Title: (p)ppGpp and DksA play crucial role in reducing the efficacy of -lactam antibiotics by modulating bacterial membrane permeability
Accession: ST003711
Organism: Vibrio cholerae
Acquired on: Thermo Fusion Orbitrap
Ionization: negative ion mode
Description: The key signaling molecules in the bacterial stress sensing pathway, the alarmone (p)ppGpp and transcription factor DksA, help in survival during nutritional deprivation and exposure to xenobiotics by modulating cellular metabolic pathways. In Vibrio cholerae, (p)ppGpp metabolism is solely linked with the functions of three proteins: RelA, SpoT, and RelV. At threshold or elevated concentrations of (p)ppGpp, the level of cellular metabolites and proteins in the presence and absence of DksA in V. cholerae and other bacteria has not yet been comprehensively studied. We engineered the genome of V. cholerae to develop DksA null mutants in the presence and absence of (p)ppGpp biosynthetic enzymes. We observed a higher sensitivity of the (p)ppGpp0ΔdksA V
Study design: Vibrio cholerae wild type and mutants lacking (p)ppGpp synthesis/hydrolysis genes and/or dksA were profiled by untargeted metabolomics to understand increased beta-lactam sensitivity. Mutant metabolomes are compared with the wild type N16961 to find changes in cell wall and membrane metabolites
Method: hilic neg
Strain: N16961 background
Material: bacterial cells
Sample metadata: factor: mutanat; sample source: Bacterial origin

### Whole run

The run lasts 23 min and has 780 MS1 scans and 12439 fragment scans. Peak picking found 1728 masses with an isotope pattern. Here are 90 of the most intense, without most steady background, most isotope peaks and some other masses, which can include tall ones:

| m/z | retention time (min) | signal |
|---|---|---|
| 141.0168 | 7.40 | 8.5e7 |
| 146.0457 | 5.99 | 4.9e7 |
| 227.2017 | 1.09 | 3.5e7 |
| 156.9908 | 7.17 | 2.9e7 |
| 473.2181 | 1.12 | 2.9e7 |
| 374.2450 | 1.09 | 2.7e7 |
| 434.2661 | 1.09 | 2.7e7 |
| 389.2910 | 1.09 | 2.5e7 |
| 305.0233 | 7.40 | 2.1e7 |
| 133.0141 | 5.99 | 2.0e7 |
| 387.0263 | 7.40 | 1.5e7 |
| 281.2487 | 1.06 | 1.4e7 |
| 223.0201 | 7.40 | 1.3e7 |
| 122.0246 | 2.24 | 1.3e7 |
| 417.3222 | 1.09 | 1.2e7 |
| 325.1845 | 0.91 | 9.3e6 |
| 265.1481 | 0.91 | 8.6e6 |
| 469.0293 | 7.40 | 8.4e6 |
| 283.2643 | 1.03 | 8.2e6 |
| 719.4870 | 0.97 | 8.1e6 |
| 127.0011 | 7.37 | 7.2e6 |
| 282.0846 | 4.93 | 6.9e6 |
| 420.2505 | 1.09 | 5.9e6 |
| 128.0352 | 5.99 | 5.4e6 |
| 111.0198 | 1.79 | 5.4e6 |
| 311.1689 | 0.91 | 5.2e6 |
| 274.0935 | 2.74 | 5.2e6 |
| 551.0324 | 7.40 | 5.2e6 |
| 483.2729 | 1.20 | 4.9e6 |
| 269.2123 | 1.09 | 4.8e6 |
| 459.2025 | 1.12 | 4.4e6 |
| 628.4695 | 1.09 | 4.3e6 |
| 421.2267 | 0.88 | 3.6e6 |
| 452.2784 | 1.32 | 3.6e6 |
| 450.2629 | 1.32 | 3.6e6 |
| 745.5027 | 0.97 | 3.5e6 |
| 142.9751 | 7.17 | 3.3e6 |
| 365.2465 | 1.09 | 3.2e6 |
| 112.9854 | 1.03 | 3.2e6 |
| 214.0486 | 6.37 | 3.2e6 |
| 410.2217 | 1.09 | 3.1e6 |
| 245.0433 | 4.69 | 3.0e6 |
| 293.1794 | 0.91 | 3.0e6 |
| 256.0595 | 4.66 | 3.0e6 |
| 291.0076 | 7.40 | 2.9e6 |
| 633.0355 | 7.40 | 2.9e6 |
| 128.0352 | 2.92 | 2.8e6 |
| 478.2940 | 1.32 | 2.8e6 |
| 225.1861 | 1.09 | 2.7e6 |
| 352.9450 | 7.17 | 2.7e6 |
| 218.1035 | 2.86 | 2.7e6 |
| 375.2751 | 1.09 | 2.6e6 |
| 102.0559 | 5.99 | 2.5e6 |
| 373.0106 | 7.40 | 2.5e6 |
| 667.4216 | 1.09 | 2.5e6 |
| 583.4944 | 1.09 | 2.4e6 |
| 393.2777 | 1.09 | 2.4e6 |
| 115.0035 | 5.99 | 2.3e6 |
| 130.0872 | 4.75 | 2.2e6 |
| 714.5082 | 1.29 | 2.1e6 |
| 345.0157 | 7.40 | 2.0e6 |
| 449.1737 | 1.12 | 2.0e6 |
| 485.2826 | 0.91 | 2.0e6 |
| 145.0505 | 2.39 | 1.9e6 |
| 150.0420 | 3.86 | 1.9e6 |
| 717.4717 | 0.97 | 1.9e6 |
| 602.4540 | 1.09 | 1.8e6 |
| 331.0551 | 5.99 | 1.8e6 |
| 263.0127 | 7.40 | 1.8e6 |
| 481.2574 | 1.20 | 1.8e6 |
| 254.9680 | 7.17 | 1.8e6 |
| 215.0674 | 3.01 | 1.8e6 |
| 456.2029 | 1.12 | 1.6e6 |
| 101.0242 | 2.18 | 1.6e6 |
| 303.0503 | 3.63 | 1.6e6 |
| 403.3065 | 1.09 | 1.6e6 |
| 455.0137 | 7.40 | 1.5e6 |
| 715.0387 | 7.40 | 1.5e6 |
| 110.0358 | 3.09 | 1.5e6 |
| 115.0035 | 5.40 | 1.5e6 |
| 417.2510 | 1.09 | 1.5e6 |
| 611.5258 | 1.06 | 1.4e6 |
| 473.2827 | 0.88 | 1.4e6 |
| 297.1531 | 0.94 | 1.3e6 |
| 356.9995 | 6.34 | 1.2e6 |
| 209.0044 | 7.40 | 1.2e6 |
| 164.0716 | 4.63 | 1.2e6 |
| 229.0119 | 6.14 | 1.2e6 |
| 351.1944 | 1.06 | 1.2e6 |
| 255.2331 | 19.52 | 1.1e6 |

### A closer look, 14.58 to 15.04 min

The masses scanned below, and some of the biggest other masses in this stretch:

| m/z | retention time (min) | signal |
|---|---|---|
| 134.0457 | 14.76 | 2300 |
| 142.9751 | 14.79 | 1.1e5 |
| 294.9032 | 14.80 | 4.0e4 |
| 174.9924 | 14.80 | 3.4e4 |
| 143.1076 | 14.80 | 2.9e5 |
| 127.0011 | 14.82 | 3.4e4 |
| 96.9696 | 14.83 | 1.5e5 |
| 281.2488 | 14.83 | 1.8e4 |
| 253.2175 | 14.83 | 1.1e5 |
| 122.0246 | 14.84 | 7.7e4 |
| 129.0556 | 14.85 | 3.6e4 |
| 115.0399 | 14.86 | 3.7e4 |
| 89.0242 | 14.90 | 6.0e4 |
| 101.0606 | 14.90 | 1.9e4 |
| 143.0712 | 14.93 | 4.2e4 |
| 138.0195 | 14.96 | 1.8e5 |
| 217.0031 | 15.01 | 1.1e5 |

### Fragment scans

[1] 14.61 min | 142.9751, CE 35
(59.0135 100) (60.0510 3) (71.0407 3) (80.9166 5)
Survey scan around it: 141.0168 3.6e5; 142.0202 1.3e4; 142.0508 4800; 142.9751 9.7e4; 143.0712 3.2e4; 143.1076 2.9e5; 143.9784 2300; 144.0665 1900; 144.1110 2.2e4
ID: Ion formula probably C2H4ClO5-. Another ion of the same compound would help confirm this. The spectrum may be mixed.

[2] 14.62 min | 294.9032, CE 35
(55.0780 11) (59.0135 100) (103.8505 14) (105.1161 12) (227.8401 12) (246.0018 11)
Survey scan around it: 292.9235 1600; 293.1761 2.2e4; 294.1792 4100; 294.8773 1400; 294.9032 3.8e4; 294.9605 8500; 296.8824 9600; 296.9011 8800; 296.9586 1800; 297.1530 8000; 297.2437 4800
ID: Likely salt cluster ion: C4H6O8ClK2-. A better scan would help confirm this.

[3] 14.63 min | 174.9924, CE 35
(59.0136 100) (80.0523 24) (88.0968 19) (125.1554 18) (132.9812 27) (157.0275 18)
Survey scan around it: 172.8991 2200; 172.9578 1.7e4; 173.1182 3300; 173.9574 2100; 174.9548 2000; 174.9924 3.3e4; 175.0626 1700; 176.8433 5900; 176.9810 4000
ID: Neutral losses: C2H2O to 132.9812. No formula scored well. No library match.

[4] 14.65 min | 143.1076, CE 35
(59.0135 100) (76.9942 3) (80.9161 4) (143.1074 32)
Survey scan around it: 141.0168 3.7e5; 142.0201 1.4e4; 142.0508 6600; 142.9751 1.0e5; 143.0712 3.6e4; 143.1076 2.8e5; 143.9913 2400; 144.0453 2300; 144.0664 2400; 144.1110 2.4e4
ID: Likely formula C8H16O2 ([M-H]-, ion C8H15O2-).
Structure candidates for C8H16O2 [M-H]-, most likely first: Hexyl acetate, CCCCCCOC(C)=O (15%) | octanoate, CCCCCCCC(=O)O (10%) | something else (75%)
Assigned peaks: 143.1074 = C8H15O2- (precursor) | 59.0135 = C2H3O2- loss of C6H12

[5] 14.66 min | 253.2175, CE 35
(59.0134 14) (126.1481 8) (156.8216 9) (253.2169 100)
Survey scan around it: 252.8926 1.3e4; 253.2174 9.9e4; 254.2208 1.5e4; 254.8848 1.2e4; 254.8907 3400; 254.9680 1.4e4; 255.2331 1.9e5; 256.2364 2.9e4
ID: Ion formula probably C16H29O2-.

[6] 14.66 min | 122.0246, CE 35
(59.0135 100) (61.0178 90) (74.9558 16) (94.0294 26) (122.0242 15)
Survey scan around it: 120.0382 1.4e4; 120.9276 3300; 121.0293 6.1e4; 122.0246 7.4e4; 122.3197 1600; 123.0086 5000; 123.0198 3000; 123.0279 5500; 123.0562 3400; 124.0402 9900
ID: Likely formula C6H5NO2 ([M-H]-, ion C6H4NO2-).

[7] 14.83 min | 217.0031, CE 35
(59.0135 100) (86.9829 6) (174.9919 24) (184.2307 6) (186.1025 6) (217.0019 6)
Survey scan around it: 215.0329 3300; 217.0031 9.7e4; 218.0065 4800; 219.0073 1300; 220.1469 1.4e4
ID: Neutral losses: C2H2O to 174.9919. No formula scored well. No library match.

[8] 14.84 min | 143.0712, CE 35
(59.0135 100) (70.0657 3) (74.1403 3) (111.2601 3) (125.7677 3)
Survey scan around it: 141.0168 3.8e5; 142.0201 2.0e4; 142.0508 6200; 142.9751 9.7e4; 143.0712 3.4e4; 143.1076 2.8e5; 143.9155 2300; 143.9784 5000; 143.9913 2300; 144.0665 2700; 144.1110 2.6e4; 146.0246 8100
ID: Likely formula C7H12O3 ([M-H]-, ion C7H11O3-). A better scan would help confirm this. The spectrum may be mixed.
Assigned peaks: 59.0135 = C2H3O2- loss of C5H8O

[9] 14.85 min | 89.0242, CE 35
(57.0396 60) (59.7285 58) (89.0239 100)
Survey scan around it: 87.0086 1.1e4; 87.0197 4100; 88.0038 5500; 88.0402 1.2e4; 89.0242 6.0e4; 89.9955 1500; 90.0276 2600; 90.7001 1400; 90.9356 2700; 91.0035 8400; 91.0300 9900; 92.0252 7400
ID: The ion is C3H5O3-. Possibly formed in the source.

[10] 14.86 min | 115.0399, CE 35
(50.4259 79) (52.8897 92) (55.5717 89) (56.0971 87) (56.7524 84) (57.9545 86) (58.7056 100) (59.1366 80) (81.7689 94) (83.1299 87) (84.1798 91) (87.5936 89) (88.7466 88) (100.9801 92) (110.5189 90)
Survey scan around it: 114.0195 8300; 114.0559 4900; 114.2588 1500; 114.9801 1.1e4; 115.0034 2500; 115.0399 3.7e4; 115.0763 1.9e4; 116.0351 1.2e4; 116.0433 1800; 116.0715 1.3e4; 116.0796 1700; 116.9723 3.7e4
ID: Ion formula probably C5H7O3-. A better scan would help confirm this. Much of the strong signal is not assigned to this ion.

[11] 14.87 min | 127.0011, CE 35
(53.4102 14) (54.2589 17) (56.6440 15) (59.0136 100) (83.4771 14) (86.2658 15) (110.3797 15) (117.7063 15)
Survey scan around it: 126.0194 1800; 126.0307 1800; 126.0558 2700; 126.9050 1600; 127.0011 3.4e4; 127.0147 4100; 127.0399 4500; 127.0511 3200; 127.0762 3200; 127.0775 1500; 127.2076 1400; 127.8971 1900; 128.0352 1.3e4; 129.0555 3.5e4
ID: The ion is C3H4NaO4-. Another ion of the same compound would help confirm this. Much of the strong signal is not assigned to this ion.

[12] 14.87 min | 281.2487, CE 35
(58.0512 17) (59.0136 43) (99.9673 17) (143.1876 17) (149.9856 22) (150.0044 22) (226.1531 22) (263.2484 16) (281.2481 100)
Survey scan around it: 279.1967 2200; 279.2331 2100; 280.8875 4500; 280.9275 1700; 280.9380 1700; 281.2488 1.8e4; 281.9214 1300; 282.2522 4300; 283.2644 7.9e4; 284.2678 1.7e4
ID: Ion formula probably C18H33O2-. A better scan would help confirm this.

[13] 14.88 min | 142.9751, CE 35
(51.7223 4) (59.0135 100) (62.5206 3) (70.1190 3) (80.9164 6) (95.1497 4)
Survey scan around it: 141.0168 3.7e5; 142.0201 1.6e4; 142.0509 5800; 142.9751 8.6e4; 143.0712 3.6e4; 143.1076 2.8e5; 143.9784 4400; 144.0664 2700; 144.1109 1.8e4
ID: Ion formula probably C2H4ClO5-. Another ion of the same compound would help confirm this. The spectrum may be mixed.

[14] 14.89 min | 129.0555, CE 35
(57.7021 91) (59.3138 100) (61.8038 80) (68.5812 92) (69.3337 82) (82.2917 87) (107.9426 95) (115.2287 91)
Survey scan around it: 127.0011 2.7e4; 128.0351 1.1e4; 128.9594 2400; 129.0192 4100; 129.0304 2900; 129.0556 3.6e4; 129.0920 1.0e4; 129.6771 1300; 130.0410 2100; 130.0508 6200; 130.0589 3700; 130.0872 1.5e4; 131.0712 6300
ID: The ion is C6H9O3-. A better scan would help confirm this. Much of the strong signal is not assigned to this ion.

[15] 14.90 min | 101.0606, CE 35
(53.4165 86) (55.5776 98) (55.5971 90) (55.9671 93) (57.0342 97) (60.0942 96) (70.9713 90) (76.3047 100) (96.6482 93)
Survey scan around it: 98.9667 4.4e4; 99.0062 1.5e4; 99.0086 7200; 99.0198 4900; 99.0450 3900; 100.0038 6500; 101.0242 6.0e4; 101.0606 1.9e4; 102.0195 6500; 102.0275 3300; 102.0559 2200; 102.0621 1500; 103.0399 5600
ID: The ion is C5H9O2-. A better scan would help confirm this. Much of the strong signal is not assigned to this ion. The spectrum may be mixed.

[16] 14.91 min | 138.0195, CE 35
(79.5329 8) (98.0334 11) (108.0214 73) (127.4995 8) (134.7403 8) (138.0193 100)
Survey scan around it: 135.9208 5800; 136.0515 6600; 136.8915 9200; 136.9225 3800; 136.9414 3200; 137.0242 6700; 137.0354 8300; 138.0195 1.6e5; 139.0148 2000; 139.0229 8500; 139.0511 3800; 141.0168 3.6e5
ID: The ion is C6H4NO3-. A better scan would help confirm this.

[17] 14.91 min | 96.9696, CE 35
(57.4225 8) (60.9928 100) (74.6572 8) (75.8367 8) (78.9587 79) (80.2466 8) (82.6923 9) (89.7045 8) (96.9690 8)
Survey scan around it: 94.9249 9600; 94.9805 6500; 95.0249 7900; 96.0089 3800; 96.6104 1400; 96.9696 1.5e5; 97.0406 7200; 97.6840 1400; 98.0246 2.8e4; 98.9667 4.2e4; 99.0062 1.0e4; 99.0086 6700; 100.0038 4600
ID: Likely formula CH3ClO3 ([M-H]-, ion CH2ClO3-). A better scan would help confirm this.
Structure candidates, most likely first: chloromethanetriol, OC(O)(O)Cl as [M-H]- (21%) | Carbonic acid, O=C(O)O as [M+Cl]- (8%) | something else (71%)
Assigned peaks: 96.9690 = CH2ClO3- (precursor) | 78.9587 = CClO2- loss of H2O | 60.9928 = CHO3- loss of HCl

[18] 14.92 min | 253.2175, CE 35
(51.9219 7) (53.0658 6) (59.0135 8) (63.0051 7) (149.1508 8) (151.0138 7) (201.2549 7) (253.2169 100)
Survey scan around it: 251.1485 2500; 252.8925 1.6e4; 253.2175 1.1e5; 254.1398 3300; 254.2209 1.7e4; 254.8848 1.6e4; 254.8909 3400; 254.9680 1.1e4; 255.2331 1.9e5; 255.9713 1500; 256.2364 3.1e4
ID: Ion formula probably C16H29O2-.

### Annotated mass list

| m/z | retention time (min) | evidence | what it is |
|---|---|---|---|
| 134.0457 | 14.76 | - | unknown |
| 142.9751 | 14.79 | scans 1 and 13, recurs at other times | tentatively C2H4ClO5- (the spectrum may be mixed) (perhaps background, or a peak's tail) |
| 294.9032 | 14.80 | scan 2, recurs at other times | probably a salt cluster ion (perhaps background, or a peak's tail) |
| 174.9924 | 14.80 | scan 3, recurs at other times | unknown (perhaps background, or a peak's tail) |
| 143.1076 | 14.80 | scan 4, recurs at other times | probably C8H16O2 [M-H]- (perhaps background, or a peak's tail) |
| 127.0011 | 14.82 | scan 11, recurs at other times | probably C3H4NaO4- (the spectrum may be mixed) (perhaps background, or a peak's tail) |
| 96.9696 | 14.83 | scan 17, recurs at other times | probably CH3ClO3 [M-H]- (perhaps background, or a peak's tail) |
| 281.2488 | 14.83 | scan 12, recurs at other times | tentatively C18H33O2- (perhaps background, or a peak's tail) |
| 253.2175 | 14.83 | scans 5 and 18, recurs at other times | tentatively C16H29O2- (perhaps background, or a peak's tail) |
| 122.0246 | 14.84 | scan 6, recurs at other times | probably C6H5NO2 [M-H]- (perhaps background, or a peak's tail) |
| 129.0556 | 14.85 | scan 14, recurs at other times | probably C6H9O3- (the spectrum may be mixed) (perhaps background, or a peak's tail) |
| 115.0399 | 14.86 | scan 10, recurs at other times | tentatively C5H7O3- (the spectrum may be mixed) (perhaps background, or a peak's tail) |
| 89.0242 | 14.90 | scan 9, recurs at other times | probably C3H5O3- (perhaps background, or a peak's tail) |
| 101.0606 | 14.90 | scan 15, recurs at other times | probably C5H9O2- (the spectrum may be mixed) (perhaps background, or a peak's tail) |
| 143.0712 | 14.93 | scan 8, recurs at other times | probably C7H12O3 [M-H]- (the spectrum may be mixed) (perhaps background, or a peak's tail) |
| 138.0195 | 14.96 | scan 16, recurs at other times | probably C6H4NO3- (perhaps background, or a peak's tail) |
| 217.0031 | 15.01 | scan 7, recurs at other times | unknown (perhaps background, or a peak's tail) |